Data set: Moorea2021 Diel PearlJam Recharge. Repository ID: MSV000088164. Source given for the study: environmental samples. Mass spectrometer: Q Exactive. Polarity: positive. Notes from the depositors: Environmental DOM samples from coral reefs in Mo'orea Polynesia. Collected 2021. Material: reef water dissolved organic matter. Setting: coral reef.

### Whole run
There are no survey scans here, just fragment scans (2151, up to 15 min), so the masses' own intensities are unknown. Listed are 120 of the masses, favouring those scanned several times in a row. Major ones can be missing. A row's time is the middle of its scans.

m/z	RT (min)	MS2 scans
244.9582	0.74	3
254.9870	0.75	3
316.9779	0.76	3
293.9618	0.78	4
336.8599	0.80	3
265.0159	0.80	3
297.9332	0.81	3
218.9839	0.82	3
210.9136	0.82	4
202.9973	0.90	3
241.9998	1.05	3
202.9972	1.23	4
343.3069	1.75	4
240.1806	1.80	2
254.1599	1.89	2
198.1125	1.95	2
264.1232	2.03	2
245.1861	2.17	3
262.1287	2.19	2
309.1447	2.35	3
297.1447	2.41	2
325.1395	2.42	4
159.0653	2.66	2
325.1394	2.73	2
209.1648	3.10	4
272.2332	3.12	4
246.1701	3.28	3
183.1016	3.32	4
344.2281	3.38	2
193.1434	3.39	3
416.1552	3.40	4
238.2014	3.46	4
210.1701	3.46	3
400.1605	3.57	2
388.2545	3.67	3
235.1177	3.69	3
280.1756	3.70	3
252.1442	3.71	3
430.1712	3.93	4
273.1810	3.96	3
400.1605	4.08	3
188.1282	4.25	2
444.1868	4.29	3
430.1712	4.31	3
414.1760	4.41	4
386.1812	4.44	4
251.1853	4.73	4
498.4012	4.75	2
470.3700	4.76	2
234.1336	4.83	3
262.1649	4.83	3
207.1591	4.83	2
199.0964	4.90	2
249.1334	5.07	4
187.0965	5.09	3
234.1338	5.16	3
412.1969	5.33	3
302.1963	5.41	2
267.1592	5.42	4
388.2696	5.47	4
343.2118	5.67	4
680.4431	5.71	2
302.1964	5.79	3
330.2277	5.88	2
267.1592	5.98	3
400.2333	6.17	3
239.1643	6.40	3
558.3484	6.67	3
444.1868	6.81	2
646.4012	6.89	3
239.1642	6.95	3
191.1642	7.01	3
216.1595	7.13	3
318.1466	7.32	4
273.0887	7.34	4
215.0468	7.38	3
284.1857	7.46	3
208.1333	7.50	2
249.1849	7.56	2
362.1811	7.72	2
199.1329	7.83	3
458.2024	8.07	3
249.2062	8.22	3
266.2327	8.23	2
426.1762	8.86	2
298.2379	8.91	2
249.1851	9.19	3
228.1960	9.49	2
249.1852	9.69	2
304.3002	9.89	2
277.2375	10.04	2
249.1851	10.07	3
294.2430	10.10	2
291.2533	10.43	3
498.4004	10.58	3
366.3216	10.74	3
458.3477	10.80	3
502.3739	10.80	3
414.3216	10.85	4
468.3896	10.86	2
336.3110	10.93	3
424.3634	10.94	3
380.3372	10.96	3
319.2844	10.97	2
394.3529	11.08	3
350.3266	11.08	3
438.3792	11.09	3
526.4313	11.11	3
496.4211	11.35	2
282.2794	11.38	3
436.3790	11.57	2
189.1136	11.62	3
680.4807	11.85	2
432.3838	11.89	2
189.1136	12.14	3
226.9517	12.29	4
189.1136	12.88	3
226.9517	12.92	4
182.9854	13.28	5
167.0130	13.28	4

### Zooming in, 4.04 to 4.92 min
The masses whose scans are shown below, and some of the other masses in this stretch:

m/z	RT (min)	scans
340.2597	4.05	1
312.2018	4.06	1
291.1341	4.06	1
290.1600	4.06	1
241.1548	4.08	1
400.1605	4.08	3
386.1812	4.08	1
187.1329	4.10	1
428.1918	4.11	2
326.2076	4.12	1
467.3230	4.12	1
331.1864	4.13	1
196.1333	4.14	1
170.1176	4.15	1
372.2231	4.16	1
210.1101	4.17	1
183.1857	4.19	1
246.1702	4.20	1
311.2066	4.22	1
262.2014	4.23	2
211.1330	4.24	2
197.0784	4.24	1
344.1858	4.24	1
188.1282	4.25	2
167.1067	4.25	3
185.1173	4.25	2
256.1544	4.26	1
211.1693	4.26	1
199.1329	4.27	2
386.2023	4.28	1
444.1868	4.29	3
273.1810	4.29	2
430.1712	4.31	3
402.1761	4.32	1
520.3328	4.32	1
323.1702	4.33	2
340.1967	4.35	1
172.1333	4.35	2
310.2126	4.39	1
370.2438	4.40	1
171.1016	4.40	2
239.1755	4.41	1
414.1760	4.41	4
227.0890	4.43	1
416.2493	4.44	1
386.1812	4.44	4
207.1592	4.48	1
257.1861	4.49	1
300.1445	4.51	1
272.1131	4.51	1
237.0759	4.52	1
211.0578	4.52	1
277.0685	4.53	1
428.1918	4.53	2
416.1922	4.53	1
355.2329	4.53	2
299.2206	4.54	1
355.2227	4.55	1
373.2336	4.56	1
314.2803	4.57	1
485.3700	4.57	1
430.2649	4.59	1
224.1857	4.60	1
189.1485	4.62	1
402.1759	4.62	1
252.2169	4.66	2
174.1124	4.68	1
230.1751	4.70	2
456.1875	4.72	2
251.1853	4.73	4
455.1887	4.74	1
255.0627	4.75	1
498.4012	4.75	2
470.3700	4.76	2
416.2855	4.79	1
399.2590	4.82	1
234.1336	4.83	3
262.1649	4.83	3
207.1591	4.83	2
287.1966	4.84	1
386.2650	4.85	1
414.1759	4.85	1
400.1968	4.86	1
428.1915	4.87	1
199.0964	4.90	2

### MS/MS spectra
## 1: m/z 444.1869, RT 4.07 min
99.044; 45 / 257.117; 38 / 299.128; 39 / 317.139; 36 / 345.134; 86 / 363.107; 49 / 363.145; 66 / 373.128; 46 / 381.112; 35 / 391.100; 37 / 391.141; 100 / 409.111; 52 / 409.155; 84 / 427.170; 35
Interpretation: Ion C20H30NO10+, likely [M+NH4]+ of C20H26O10; structure open.
Assigned peaks: 99.044 = C5H7O2+ | 299.128 = C18H19O4+ | 317.139 = C18H21O5+ | 345.134 = C19H21O6+ | 363.107 = C18H19O8+ | 363.145 = C19H23O7+ | 373.128 = C20H21O7+

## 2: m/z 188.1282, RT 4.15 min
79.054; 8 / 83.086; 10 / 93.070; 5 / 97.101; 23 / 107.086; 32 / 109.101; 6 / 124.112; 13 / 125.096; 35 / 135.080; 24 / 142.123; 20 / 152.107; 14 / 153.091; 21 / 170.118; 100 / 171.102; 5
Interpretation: Tentatively 9-amino-9-oxononanoic acid, NC(=O)CCCCCCCC(=O)O (C9H17NO3, [M+H]+).
Assigned peaks: 79.054 = C6H7+ | 83.086 = C6H11+ | 93.070 = C7H9+ | 97.101 = C7H13+ | 107.086 = C8H11+ | 109.101 = C8H13+ | 124.112 = C8H14N+ | 125.096 = C8H13O+ | 135.080 = C9H11O+ | 142.123 = C8H16NO+ | 152.107 = C9H14NO+ | 153.091 = C9H13O2+ | 170.118 = C9H16NO2+ | 171.102 = C9H15O3+
Candidates for C9H17NO3 [M+H]+, with the chance of each: 9-amino-9-oxononanoic acid, NC(=O)CCCCCCCC(=O)O, p=0.53 | 8-amino-7-oxononanoic acid, CC(N)C(=O)CCCCCC(=O)O, p=0.07 | 8-amino-2-methyl-8-oxooctanoic acid, CC(CCCCCC(N)=O)C(=O)O, p=0.05 | none of these, p=0.35

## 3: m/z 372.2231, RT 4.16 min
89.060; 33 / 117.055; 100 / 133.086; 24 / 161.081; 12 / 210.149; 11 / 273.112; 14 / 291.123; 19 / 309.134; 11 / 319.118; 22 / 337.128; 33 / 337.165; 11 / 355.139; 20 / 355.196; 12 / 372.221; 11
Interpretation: Tentatively COC(=O)COCCOCCOCCOCCOCCOCCO or a related isomer (C15H30O9, [M+NH4]+).
Assigned peaks: 89.060 = C4H9O2+ | 117.055 = C5H9O3+ | 133.086 = C6H13O3+ | 161.081 = C7H13O4+ | 210.149 = C12H20NO2+ | 355.196 = C15H31O9+ | 372.221 = C15H34NO9+ precursor
Candidates for C15H30O9 [M+NH4]+, with the chance of each: COC(=O)COCCOCCOCCOCCOCCOCCO, p=0.17 | O=C(O)CCOCCOCCOCCOCCOCCOCCO, p=0.04 | none of these, p=0.79

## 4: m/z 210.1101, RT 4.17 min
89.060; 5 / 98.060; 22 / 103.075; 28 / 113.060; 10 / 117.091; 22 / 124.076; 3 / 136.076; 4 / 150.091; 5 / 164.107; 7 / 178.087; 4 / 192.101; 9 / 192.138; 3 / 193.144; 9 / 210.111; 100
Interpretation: Elutes with scan 2, and the two masses fit one molecule, C9H17NO3, as [M+H]+ there and [M+Na]+ here. So this ion is probably C9H17NNaO3+.
Assigned peaks: 89.060 = C4H9O2+ | 98.060 = C5H8NO+ | 103.075 = C5H11O2+ | 113.060 = C6H9O2+ | 117.091 = C6H13O2+ | 124.076 = C7H10NO+ | 136.076 = C8H10NO+ | 150.091 = C9H12NO+ | 210.111 = C9H17NNaO3+ precursor

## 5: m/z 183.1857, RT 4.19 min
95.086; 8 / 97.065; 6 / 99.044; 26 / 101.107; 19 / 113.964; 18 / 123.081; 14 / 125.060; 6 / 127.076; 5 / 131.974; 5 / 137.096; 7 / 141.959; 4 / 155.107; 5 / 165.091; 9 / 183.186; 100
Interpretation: Ion C11H23N2+, likely [M+H]+ of C11H22N2; structure open.

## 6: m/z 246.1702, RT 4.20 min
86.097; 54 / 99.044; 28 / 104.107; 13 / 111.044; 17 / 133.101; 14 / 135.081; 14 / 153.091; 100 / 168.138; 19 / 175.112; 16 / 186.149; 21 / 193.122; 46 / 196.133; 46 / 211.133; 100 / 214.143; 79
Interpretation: The ion is C12H24NO4+. A better scan would help confirm this.
Assigned peaks: 99.044 = C5H7O2+ | 111.044 = C6H7O2+ | 133.101 = C10H13+ | 135.081 = C9H11O+ | 153.091 = C9H13O2+ | 168.138 = C10H18NO+ | 175.112 = C12H15O+ | 186.149 = C10H20NO2+ | 193.122 = C12H17O2+ | 196.133 = C11H18NO2+ | 211.133 = C12H19O3+ | 214.143 = C11H20NO3+

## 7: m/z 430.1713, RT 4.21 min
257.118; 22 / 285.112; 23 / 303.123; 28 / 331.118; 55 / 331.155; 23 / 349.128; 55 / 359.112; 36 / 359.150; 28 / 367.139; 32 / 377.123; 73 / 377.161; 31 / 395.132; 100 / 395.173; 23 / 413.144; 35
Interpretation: Ion C19H28NO10+, likely [M+NH4]+ of C19H24O10; structure open.
Assigned peaks: 257.118 = C16H17O3+ | 285.112 = C17H17O4+ | 303.123 = C17H19O5+ | 331.118 = C18H19O6+ | 349.128 = C18H21O7+ | 359.112 = C19H19O7+ | 367.139 = C18H23O8+ | 377.123 = C19H21O8+ | 413.144 = C19H25O10+

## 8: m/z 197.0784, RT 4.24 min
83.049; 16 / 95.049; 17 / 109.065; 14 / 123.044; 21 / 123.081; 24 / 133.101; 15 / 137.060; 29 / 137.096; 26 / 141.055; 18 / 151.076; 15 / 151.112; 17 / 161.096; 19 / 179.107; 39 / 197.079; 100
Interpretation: Ion C8H14NaO4+, likely [M+Na]+ of C8H14O4; structure open.
Assigned peaks: 83.049 = C5H7O+ | 95.049 = C6H7O+ | 109.065 = C7H9O+ | 123.044 = C7H7O2+ | 123.081 = C8H11O+ | 137.060 = C8H9O2+ | 141.055 = C7H9O3+ | 197.079 = C8H14NaO4+ precursor

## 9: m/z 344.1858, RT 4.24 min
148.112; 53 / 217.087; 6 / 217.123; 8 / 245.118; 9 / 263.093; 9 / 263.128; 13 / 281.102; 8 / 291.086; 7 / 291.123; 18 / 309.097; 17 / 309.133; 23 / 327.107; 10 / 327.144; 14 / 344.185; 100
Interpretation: Best ion formula, uncertain: C20H26NO4+.

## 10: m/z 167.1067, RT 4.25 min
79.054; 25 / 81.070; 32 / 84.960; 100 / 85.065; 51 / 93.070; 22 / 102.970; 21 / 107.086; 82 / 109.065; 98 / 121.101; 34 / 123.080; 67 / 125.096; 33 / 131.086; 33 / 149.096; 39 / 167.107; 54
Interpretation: The ion is C10H15O2+.
Assigned peaks: 79.054 = C6H7+ | 81.070 = C6H9+ | 85.065 = C5H9O+ | 93.070 = C7H9+ | 107.086 = C8H11+ | 109.065 = C7H9O+ | 121.101 = C9H13+ | 123.080 = C8H11O+ | 125.096 = C8H13O+ | 131.086 = C10H11+ | 149.096 = C10H13O+ | 167.107 = C10H15O2+ precursor

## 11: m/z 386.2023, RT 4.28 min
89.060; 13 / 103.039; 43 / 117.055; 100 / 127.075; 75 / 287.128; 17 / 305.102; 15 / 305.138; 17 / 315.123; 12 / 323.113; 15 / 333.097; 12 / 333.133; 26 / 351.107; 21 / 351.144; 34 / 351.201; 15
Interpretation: Tentatively COC(=O)COCCOCCOCCOCCOCCOCC(=O)O or a related isomer (C15H28O10, [M+NH4]+).
Assigned peaks: 89.060 = C4H9O2+ | 103.039 = C4H7O3+ | 117.055 = C5H9O3+ | 127.075 = C7H11O2+
Candidates for C15H28O10 [M+NH4]+, with the chance of each: COC(=O)COCCOCCOCCOCCOCCOCC(=O)O, p=0.25 | none of these, p=0.75

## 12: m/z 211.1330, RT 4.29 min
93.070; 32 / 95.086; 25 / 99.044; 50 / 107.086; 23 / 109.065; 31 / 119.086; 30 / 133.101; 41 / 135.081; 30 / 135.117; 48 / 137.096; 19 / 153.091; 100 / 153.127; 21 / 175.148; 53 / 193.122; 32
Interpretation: Ion C12H19O3+, likely [M+H]+ of C12H18O3; structure open.
Assigned peaks: 93.070 = C7H9+ | 95.086 = C7H11+ | 99.044 = C5H7O2+ | 107.086 = C8H11+ | 109.065 = C7H9O+ | 119.086 = C9H11+ | 133.101 = C10H13+ | 135.081 = C9H11O+ | 135.117 = C10H15+ | 137.096 = C9H13O+ | 153.091 = C9H13O2+ | 153.127 = C10H17O+ | 193.122 = C12H17O2+

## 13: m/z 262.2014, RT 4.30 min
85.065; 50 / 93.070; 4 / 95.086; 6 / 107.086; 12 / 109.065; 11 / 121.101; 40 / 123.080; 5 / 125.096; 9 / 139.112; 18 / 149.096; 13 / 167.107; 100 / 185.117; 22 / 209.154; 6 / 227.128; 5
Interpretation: Ion C13H28NO4+, likely [M+NH4]+ of C13H24O4; structure open.
Assigned peaks: 85.065 = C5H9O+ | 93.070 = C7H9+ | 95.086 = C7H11+ | 107.086 = C8H11+ | 109.065 = C7H9O+ | 121.101 = C9H13+ | 123.080 = C8H11O+ | 125.096 = C8H13O+ | 139.112 = C9H15O+ | 149.096 = C10H13O+ | 167.107 = C10H15O2+ | 185.117 = C10H17O3+ | 209.154 = C13H21O2+

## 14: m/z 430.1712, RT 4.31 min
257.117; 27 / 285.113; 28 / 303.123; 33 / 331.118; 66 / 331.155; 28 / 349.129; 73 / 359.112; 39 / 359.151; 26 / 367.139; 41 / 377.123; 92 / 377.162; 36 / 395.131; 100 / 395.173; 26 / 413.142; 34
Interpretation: Ion C19H28NO10+, likely [M+NH4]+ of C19H24O10; structure open.
Assigned peaks: 257.117 = C16H17O3+ | 285.113 = C17H17O4+ | 303.123 = C17H19O5+ | 331.118 = C18H19O6+ | 349.129 = C18H21O7+ | 359.112 = C19H19O7+ | 367.139 = C18H23O8+ | 377.123 = C19H21O8+

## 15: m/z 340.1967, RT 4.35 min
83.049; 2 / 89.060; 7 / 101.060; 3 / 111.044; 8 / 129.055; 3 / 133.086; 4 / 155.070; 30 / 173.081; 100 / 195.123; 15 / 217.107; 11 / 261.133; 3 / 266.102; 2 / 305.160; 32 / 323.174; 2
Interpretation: Tentatively O=C(O)CCCCC(=O)OCCOCCOCCOCCO or a related isomer (C14H26O8, [M+NH4]+).
Assigned peaks: 89.060 = C4H9O2+ | 111.044 = C6H7O2+ | 133.086 = C6H13O3+ | 155.070 = C8H11O3+ | 173.081 = C8H13O4+ | 195.123 = C8H19O5+ | 305.160 = C14H25O7+
Candidates for C14H26O8 [M+NH4]+, with the chance of each: O=C(O)CCCCC(=O)OCCOCCOCCOCCO, p=0.27 | bis[2-(2-hydroxyethoxy)ethyl] hexanedioate, O=C(CCCCC(=O)OCCOCCO)OCCOCCO, p=0.06 | none of these, p=0.67

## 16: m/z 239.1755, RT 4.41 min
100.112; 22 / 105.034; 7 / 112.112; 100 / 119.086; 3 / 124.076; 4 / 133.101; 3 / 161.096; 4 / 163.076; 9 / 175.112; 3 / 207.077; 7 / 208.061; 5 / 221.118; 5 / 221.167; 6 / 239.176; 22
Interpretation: Ion C13H23N2O2+, likely [M+H]+ of C13H22N2O2; structure open.
Assigned peaks: 100.112 = C6H14N+ | 105.034 = C7H5O+ | 112.112 = C7H14N+ | 124.076 = C7H10NO+ | 239.176 = C13H23N2O2+ precursor

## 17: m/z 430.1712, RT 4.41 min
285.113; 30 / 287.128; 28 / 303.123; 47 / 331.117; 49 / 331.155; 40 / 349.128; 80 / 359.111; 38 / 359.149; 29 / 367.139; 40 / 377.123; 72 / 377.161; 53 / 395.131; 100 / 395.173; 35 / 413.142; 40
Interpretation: Ion C19H28NO10+, likely [M+NH4]+ of C19H24O10; structure open.
Assigned peaks: 285.113 = C17H17O4+ | 287.128 = C17H19O4+ | 303.123 = C17H19O5+ | 331.117 = C18H19O6+ | 349.128 = C18H21O7+ | 367.139 = C18H23O8+ | 377.123 = C19H21O8+

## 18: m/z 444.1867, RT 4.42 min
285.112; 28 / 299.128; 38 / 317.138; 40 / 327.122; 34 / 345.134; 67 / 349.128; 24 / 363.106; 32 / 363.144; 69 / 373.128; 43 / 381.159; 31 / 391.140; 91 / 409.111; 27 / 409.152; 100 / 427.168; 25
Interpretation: Ion C20H30NO10+, likely [M+NH4]+ of C20H26O10; structure open.
Assigned peaks: 285.112 = C17H17O4+ | 299.128 = C18H19O4+ | 317.138 = C18H21O5+ | 327.122 = C19H19O5+ | 345.134 = C19H21O6+ | 349.128 = C18H21O7+ | 363.144 = C19H23O7+ | 373.128 = C20H21O7+ | 391.140 = C20H23O8+

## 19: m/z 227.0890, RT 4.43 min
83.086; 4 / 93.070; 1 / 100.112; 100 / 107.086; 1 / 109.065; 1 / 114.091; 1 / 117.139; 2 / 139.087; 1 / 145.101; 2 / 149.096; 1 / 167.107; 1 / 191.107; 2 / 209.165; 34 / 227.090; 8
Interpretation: The ion is C9H16NaO5+. This ion alone may not settle the call. Much of the strong signal is not assigned to this ion.

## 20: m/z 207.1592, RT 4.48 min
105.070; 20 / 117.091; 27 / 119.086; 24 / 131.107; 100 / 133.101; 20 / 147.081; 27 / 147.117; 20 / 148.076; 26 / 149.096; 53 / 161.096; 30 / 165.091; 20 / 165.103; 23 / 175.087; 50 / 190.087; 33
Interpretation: Ion C10H23O4+, likely [M+H]+ of C10H22O4; structure open. Much of the strong signal is not assigned to this ion.

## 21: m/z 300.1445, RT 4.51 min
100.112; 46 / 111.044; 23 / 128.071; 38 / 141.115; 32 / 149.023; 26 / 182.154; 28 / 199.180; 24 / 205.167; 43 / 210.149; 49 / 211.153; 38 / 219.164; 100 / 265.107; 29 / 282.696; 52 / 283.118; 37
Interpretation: The ion is C14H22NO6+. A better scan would help confirm this.
Assigned peaks: 111.044 = C6H7O2+ | 149.023 = C8H5O3+ | 182.154 = C11H20NO+ | 210.149 = C12H20NO2+ | 265.107 = C14H17O5+ | 283.118 = C14H19O6+

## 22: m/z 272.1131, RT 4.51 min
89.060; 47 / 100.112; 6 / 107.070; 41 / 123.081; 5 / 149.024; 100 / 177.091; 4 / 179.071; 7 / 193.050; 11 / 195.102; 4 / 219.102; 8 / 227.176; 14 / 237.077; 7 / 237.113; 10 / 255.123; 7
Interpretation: Tentatively 2-[2-(2-hydroxyethoxy)ethoxycarbonyl]benzoic acid, O=C(O)c1ccccc1C(=O)OCCOCCO (C12H14O6, [M+NH4]+).
Assigned peaks: 89.060 = C4H9O2+ | 107.070 = C4H11O3+ | 123.081 = C8H11O+ | 149.024 = C8H5O3+ | 177.091 = C11H13O2+ | 179.071 = C10H11O3+ | 193.050 = C10H9O4+ | 195.102 = C11H15O3+ | 237.077 = C12H13O5+
Candidates for C12H14O6 [M+NH4]+, with the chance of each: 2-[2-(2-hydroxyethoxy)ethoxycarbonyl]benzoic acid, O=C(O)c1ccccc1C(=O)OCCOCCO, p=0.62 | none of these, p=0.38

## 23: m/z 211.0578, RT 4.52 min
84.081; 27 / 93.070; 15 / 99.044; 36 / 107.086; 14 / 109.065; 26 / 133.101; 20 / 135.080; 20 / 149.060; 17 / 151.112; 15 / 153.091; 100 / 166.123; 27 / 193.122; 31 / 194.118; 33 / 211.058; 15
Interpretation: Low-mass fragments fit 109.065 C7H9O+, 99.044 C5H7O2+.

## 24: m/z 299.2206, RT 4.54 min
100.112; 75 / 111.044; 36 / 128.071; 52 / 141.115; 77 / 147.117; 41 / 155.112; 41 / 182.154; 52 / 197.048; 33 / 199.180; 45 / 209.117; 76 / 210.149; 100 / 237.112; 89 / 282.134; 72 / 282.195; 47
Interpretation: Losses from the precursor: NH3 to 282.195. Low-mass fragments fit 111.044 C6H7O2+, 100.112 C6H14N+.

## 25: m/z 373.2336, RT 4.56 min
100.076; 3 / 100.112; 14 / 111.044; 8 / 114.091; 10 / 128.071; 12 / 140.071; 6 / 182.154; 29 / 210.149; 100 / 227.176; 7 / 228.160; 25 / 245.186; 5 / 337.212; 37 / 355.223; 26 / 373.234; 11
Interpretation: Tentatively O=C(O)CCCCC(=O)NCCCCCCNC(=O)CCCCC(=O)O or a related isomer (C18H32N2O6, [M+H]+).
Assigned peaks: 100.112 = C6H14N+ | 111.044 = C6H7O2+ | 114.091 = C6H12NO+ | 128.071 = C6H10NO2+ | 140.071 = C7H10NO2+ | 182.154 = C11H20NO+ | 210.149 = C12H20NO2+ | 227.176 = C12H23N2O2+ | 228.160 = C12H22NO3+ | 245.186 = C12H25N2O3+ | 337.212 = C18H29N2O4+ | 355.223 = C18H31N2O5+ | 373.234 = C18H33N2O6+ precursor
Candidates for C18H32N2O6 [M+H]+, with the chance of each: O=C(O)CCCCC(=O)NCCCCCCNC(=O)CCCCC(=O)O, p=0.25 | none of these, p=0.75

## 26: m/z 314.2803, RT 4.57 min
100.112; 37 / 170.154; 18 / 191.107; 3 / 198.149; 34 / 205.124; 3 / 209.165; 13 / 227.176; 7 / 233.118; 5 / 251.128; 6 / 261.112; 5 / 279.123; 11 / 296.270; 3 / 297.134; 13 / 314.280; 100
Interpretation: Ion C17H36N3O2+, likely [M+H]+ of C17H35N3O2; structure open.
Assigned peaks: 100.112 = C6H14N+ | 170.154 = C10H20NO+ | 198.149 = C11H20NO2+ | 227.176 = C12H23N2O2+ | 296.270 = C17H34N3O+ | 314.280 = C17H36N3O2+ precursor
Candidates for C17H35N3O2 [M+H]+, with the chance of each: CCCCCNC(=O)CCCCC(=O)NCCCCCCN (in silico), p=0.16 | none of these, p=0.84

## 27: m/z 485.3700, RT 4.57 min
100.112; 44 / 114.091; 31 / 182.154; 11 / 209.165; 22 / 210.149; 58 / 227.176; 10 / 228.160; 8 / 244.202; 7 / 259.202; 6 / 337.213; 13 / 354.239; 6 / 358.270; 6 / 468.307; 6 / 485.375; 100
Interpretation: Low-mass fragments fit 114.091 C6H12NO+, 100.112 C6H14N+. Ranked ion formulas (unconfirmed): C25H49N4O5+ 0.41.

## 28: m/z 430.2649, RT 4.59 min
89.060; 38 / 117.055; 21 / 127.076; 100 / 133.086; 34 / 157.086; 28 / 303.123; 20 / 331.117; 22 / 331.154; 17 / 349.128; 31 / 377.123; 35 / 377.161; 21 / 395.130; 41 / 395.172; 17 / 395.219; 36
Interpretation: The ion is C18H40NO10+. A better scan would help confirm this. Much of the strong signal is not assigned to this ion.

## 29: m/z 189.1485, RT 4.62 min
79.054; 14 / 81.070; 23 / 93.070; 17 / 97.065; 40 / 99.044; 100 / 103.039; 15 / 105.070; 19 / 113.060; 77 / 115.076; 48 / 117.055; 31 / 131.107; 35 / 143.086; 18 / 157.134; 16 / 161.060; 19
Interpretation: Low-mass fragments fit 131.107 C7H15O2+, 117.055 C5H9O3+, 115.076 C6H11O2+, 103.039 C4H7O3+. Ranked ion formulas (unconfirmed): C10H21O3+ 0.34.

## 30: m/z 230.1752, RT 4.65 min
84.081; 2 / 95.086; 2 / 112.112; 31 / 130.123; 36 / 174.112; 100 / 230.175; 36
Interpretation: Likely Icaridin, CCC(C)OC(=O)N1CCCCC1CCO (C12H23NO3, [M+H]+).
Assigned peaks: 112.112 = C7H14N+ | 130.123 = C7H16NO+ (*N1CCCCC1CCO) | 174.112 = C8H16NO3+ (*OC(=O)N1CCCCC1CCO) | 230.175 = C12H24NO3+ precursor
Candidates for C12H23NO3 [M+H]+, with the chance of each: Icaridin, CCC(C)OC(=O)N1CCCCC1CCO, p=0.81 | none of these, p=0.19

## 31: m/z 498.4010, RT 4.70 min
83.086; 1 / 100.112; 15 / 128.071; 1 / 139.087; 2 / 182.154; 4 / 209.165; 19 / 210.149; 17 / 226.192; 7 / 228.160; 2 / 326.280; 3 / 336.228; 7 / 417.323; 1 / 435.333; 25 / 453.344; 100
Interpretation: Best ion formula, uncertain: C25H56NO8+. This spectrum alone may not be enough to confirm it.
Assigned peaks: 182.154 = C11H20NO+ | 210.149 = C12H20NO2+ | 435.333 = C23H47O7+ | 453.344 = C23H49O8+
Candidates for C25H52O8 [M+NH4]+, with the chance of each: CCCCCCCCCCCOCCOCCOCCOCCOCCOCCOCCO, p=0.35 | none of these, p=0.65

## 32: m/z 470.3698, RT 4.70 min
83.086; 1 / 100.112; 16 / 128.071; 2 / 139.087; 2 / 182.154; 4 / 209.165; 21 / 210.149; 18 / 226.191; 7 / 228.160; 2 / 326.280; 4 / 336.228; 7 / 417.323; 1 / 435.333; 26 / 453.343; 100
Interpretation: Tentatively O=C1CCCCC(=O)NCCCCCCNC(=O)CCCCC(=O)NCCCCCCN1 (C24H44N4O4, [M+NH4]+).
Assigned peaks: 100.112 = C6H14N+ | 182.154 = C11H20NO+ | 209.165 = C12H21N2O+ | 210.149 = C12H20NO2+ | 226.191 = C12H24N3O+ | 435.333 = C24H43N4O3+ | 453.343 = C24H45N4O4+
Candidates for C24H44N4O4 [M+NH4]+, with the chance of each: O=C1CCCCC(=O)NCCCCCCNC(=O)CCCCC(=O)NCCCCCCN1, p=0.68 | none of these, p=0.32

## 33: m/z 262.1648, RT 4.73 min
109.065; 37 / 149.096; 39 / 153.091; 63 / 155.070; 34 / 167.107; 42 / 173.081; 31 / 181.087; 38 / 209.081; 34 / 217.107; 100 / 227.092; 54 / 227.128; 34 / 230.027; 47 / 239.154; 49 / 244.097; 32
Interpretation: Best ion formula, uncertain: C12H24NO5+. A better scan would help confirm this.
Assigned peaks: 109.065 = C7H9O+ | 149.096 = C10H13O+ | 153.091 = C9H13O2+ | 167.107 = C10H15O2+ | 173.081 = C8H13O4+ | 181.087 = C10H13O3+ | 217.107 = C10H17O5+ | 227.128 = C12H19O4+

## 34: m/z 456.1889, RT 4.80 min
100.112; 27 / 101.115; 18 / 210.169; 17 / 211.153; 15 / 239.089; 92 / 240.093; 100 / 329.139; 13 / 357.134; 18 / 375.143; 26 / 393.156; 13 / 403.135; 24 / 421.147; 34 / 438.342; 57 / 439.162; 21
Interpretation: Losses from the precursor: NH3 to 439.162. Low-mass fragments fit 100.112 C6H14N+.

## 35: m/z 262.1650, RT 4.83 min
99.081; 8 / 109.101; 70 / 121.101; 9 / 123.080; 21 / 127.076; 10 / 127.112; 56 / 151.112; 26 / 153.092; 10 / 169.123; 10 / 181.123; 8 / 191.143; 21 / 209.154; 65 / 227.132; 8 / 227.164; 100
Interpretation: Ion C12H24NO5+, likely [M+NH4]+ of C12H20O5; structure open. A better scan would help confirm this.
Assigned peaks: 99.081 = C6H11O+ | 109.101 = C8H13+ | 121.101 = C9H13+ | 123.080 = C8H11O+ | 127.076 = C7H11O2+ | 127.112 = C8H15O+ | 151.112 = C10H15O+ | 153.092 = C9H13O2+ | 169.123 = C10H17O2+ | 181.123 = C11H17O2+

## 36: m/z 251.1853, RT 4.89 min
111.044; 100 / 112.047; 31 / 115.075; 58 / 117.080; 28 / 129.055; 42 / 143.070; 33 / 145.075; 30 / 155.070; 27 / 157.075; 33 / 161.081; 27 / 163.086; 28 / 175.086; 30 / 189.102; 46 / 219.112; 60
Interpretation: The ion is C12H27O5+. A better scan would help confirm this. Much of the strong signal is not assigned to this ion.

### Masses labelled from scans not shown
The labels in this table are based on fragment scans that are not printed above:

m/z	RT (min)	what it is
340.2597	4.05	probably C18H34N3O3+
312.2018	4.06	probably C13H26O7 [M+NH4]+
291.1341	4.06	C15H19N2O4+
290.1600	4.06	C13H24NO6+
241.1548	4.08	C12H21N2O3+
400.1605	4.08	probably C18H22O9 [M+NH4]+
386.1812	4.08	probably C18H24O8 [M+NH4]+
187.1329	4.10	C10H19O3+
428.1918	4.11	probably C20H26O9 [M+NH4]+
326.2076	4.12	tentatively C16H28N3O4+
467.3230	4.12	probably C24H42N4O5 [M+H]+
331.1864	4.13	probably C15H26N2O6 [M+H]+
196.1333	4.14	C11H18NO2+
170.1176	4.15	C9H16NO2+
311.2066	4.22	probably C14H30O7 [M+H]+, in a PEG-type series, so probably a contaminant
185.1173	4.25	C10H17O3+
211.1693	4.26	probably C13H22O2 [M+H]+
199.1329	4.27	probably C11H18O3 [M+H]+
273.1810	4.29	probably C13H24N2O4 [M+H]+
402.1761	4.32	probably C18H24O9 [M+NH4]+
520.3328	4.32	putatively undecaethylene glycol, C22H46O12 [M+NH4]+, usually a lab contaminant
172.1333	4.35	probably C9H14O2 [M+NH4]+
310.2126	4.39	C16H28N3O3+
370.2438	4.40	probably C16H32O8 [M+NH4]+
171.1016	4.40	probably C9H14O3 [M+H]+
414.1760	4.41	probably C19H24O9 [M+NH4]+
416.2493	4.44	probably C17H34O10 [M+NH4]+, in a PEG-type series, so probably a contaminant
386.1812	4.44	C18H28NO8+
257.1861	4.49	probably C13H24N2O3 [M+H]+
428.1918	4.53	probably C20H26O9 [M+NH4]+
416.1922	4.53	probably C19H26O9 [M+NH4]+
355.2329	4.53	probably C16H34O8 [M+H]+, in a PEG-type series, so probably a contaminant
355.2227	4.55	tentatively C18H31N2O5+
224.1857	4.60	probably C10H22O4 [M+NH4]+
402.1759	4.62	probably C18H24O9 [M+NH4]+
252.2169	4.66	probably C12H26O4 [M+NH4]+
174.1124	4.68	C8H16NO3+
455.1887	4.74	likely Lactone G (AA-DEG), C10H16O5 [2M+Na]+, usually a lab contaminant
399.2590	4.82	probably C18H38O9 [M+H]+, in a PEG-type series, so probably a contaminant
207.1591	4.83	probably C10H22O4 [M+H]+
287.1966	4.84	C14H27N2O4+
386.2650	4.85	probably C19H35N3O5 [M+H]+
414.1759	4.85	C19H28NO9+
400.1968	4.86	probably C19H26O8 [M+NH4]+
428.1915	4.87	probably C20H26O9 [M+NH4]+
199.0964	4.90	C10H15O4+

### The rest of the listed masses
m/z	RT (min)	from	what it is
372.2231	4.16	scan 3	tentatively COC(=O)COCCOCCOCCOCCOCCOCCO or an isomer, C15H30O9 [M+NH4]+, usually a lab contaminant
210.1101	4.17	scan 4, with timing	probably [M+Na]+ of the molecule that gives 188.1282 (tentatively 9-amino-9-oxononanoic acid)
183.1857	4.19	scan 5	probably C11H22N2 [M+H]+
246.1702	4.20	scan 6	probably C12H24NO4+
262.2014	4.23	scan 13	probably C13H24O4 [M+NH4]+
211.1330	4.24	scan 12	probably C12H18O3 [M+H]+
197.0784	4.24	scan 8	probably C8H14O4 [M+Na]+
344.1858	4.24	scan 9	tentatively C20H26NO4+
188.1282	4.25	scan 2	tentatively 9-amino-9-oxononanoic acid, C9H17NO3 [M+H]+
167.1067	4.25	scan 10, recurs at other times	C10H15O2+ (perhaps background, or a peak's tail)
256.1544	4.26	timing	probably [M+H-NH3]+ of the molecule that gives 273.1810 (C13H24N2O4)
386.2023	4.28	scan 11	tentatively COC(=O)COCCOCCOCCOCCOCCOCC(=O)O or an isomer, C15H28O10 [M+NH4]+, usually a lab contaminant
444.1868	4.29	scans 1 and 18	probably C20H26O10 [M+NH4]+
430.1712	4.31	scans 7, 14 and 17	probably C19H24O10 [M+NH4]+
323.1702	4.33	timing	probably [M+H]+ of the molecule that gives 340.1967 (tentatively O=C(O)CCCCC(=O)OCCOCCOCCOCCO or an isomer), usually a lab contaminant
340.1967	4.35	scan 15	tentatively O=C(O)CCCCC(=O)OCCOCCOCCOCCO or an isomer, C14H26O8 [M+NH4]+, usually a lab contaminant
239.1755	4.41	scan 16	probably C13H22N2O2 [M+H]+
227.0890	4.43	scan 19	probably C9H16NaO5+ (the spectrum may be mixed)
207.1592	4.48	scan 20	probably C10H22O4 [M+H]+ (the spectrum may be mixed)
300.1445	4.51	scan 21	probably C14H22NO6+
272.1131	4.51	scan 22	tentatively 2-[2-(2-hydroxyethoxy)ethoxycarbonyl]benzoic acid, C12H14O6 [M+NH4]+, usually a lab contaminant
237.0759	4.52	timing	probably [M+H-H2O]+ of the molecule that gives 272.1131 (C12H14O6), usually a lab contaminant
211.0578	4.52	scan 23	not assigned
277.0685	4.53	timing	probably [M+Na]+ of the molecule that gives 272.1131 (C12H14O6), usually a lab contaminant
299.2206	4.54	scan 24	not assigned
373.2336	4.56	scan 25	tentatively O=C(O)CCCCC(=O)NCCCCCCNC(=O)CCCCC(=O)O or an isomer, C18H32N2O6 [M+H]+, usually a lab contaminant
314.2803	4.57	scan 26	probably C17H35N3O2 [M+H]+
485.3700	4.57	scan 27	not assigned
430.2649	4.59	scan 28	probably C18H40NO10+ (the spectrum may be mixed)
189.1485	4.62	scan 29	not assigned
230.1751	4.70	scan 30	likely Icaridin, C12H23NO3 [M+H]+
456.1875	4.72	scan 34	not assigned
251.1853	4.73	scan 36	probably C12H27O5+ (the spectrum may be mixed)
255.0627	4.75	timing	probably [M+K]+ of the molecule that gives 455.1887 (likely Lactone G (AA-DEG)), usually a lab contaminant
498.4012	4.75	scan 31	tentatively C25H56NO8+
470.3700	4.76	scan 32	tentatively O=C1CCCCC(=O)NCCCCCCNC(=O)CCCCC(=O)NCCCCCCN1, C24H44N4O4 [M+NH4]+, usually a lab contaminant
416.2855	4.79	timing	probably [M+NH4]+ of the molecule that gives 399.2590 (C18H38O9), in a PEG-type series, so probably a contaminant
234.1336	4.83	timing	probably [M+NH4]+ of the molecule that gives 455.1887 (likely Lactone G (AA-DEG)), usually a lab contaminant
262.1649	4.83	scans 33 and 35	probably C12H20O5 [M+NH4]+

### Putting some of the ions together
- At 4.25 min, 2 masses probably come from one molecule, tentatively 9-amino-9-oxononanoic acid (C9H17NO3): 188.1282 [M+H]+ and 210.1101 [M+Na]+.
- At 4.29 min, 2 masses probably come from one molecule, C13H24N2O4: 273.1810 [M+H]+ and 256.1544 [M+H-NH3]+.
- At 4.35 min, 2 masses probably come from one molecule, tentatively O=C(O)CCCCC(=O)OCCOCCOCCOCCO or an isomer (C14H26O8), usually a lab contaminant: 340.1967 [M+NH4]+ and 323.1702 [M+H]+.
- At 4.51 min, 3 masses probably come from one molecule, tentatively 2-[2-(2-hydroxyethoxy)ethoxycarbonyl]benzoic acid (C12H14O6), usually a lab contaminant: 272.1131 [M+NH4]+, 277.0685 [M+Na]+ and 237.0759 [M+H-H2O]+.
- At 4.74 min, 3 masses probably come from one molecule, likely Lactone G (AA-DEG) (C10H16O5), usually a lab contaminant: 455.1887 [2M+Na]+, 234.1336 [M+NH4]+ and 255.0627 [M+K]+.
- At 4.82 min, 2 masses probably come from one molecule, C18H38O9, in a PEG-type series, so probably a contaminant: 399.2590 [M+H]+ and 416.2855 [M+NH4]+.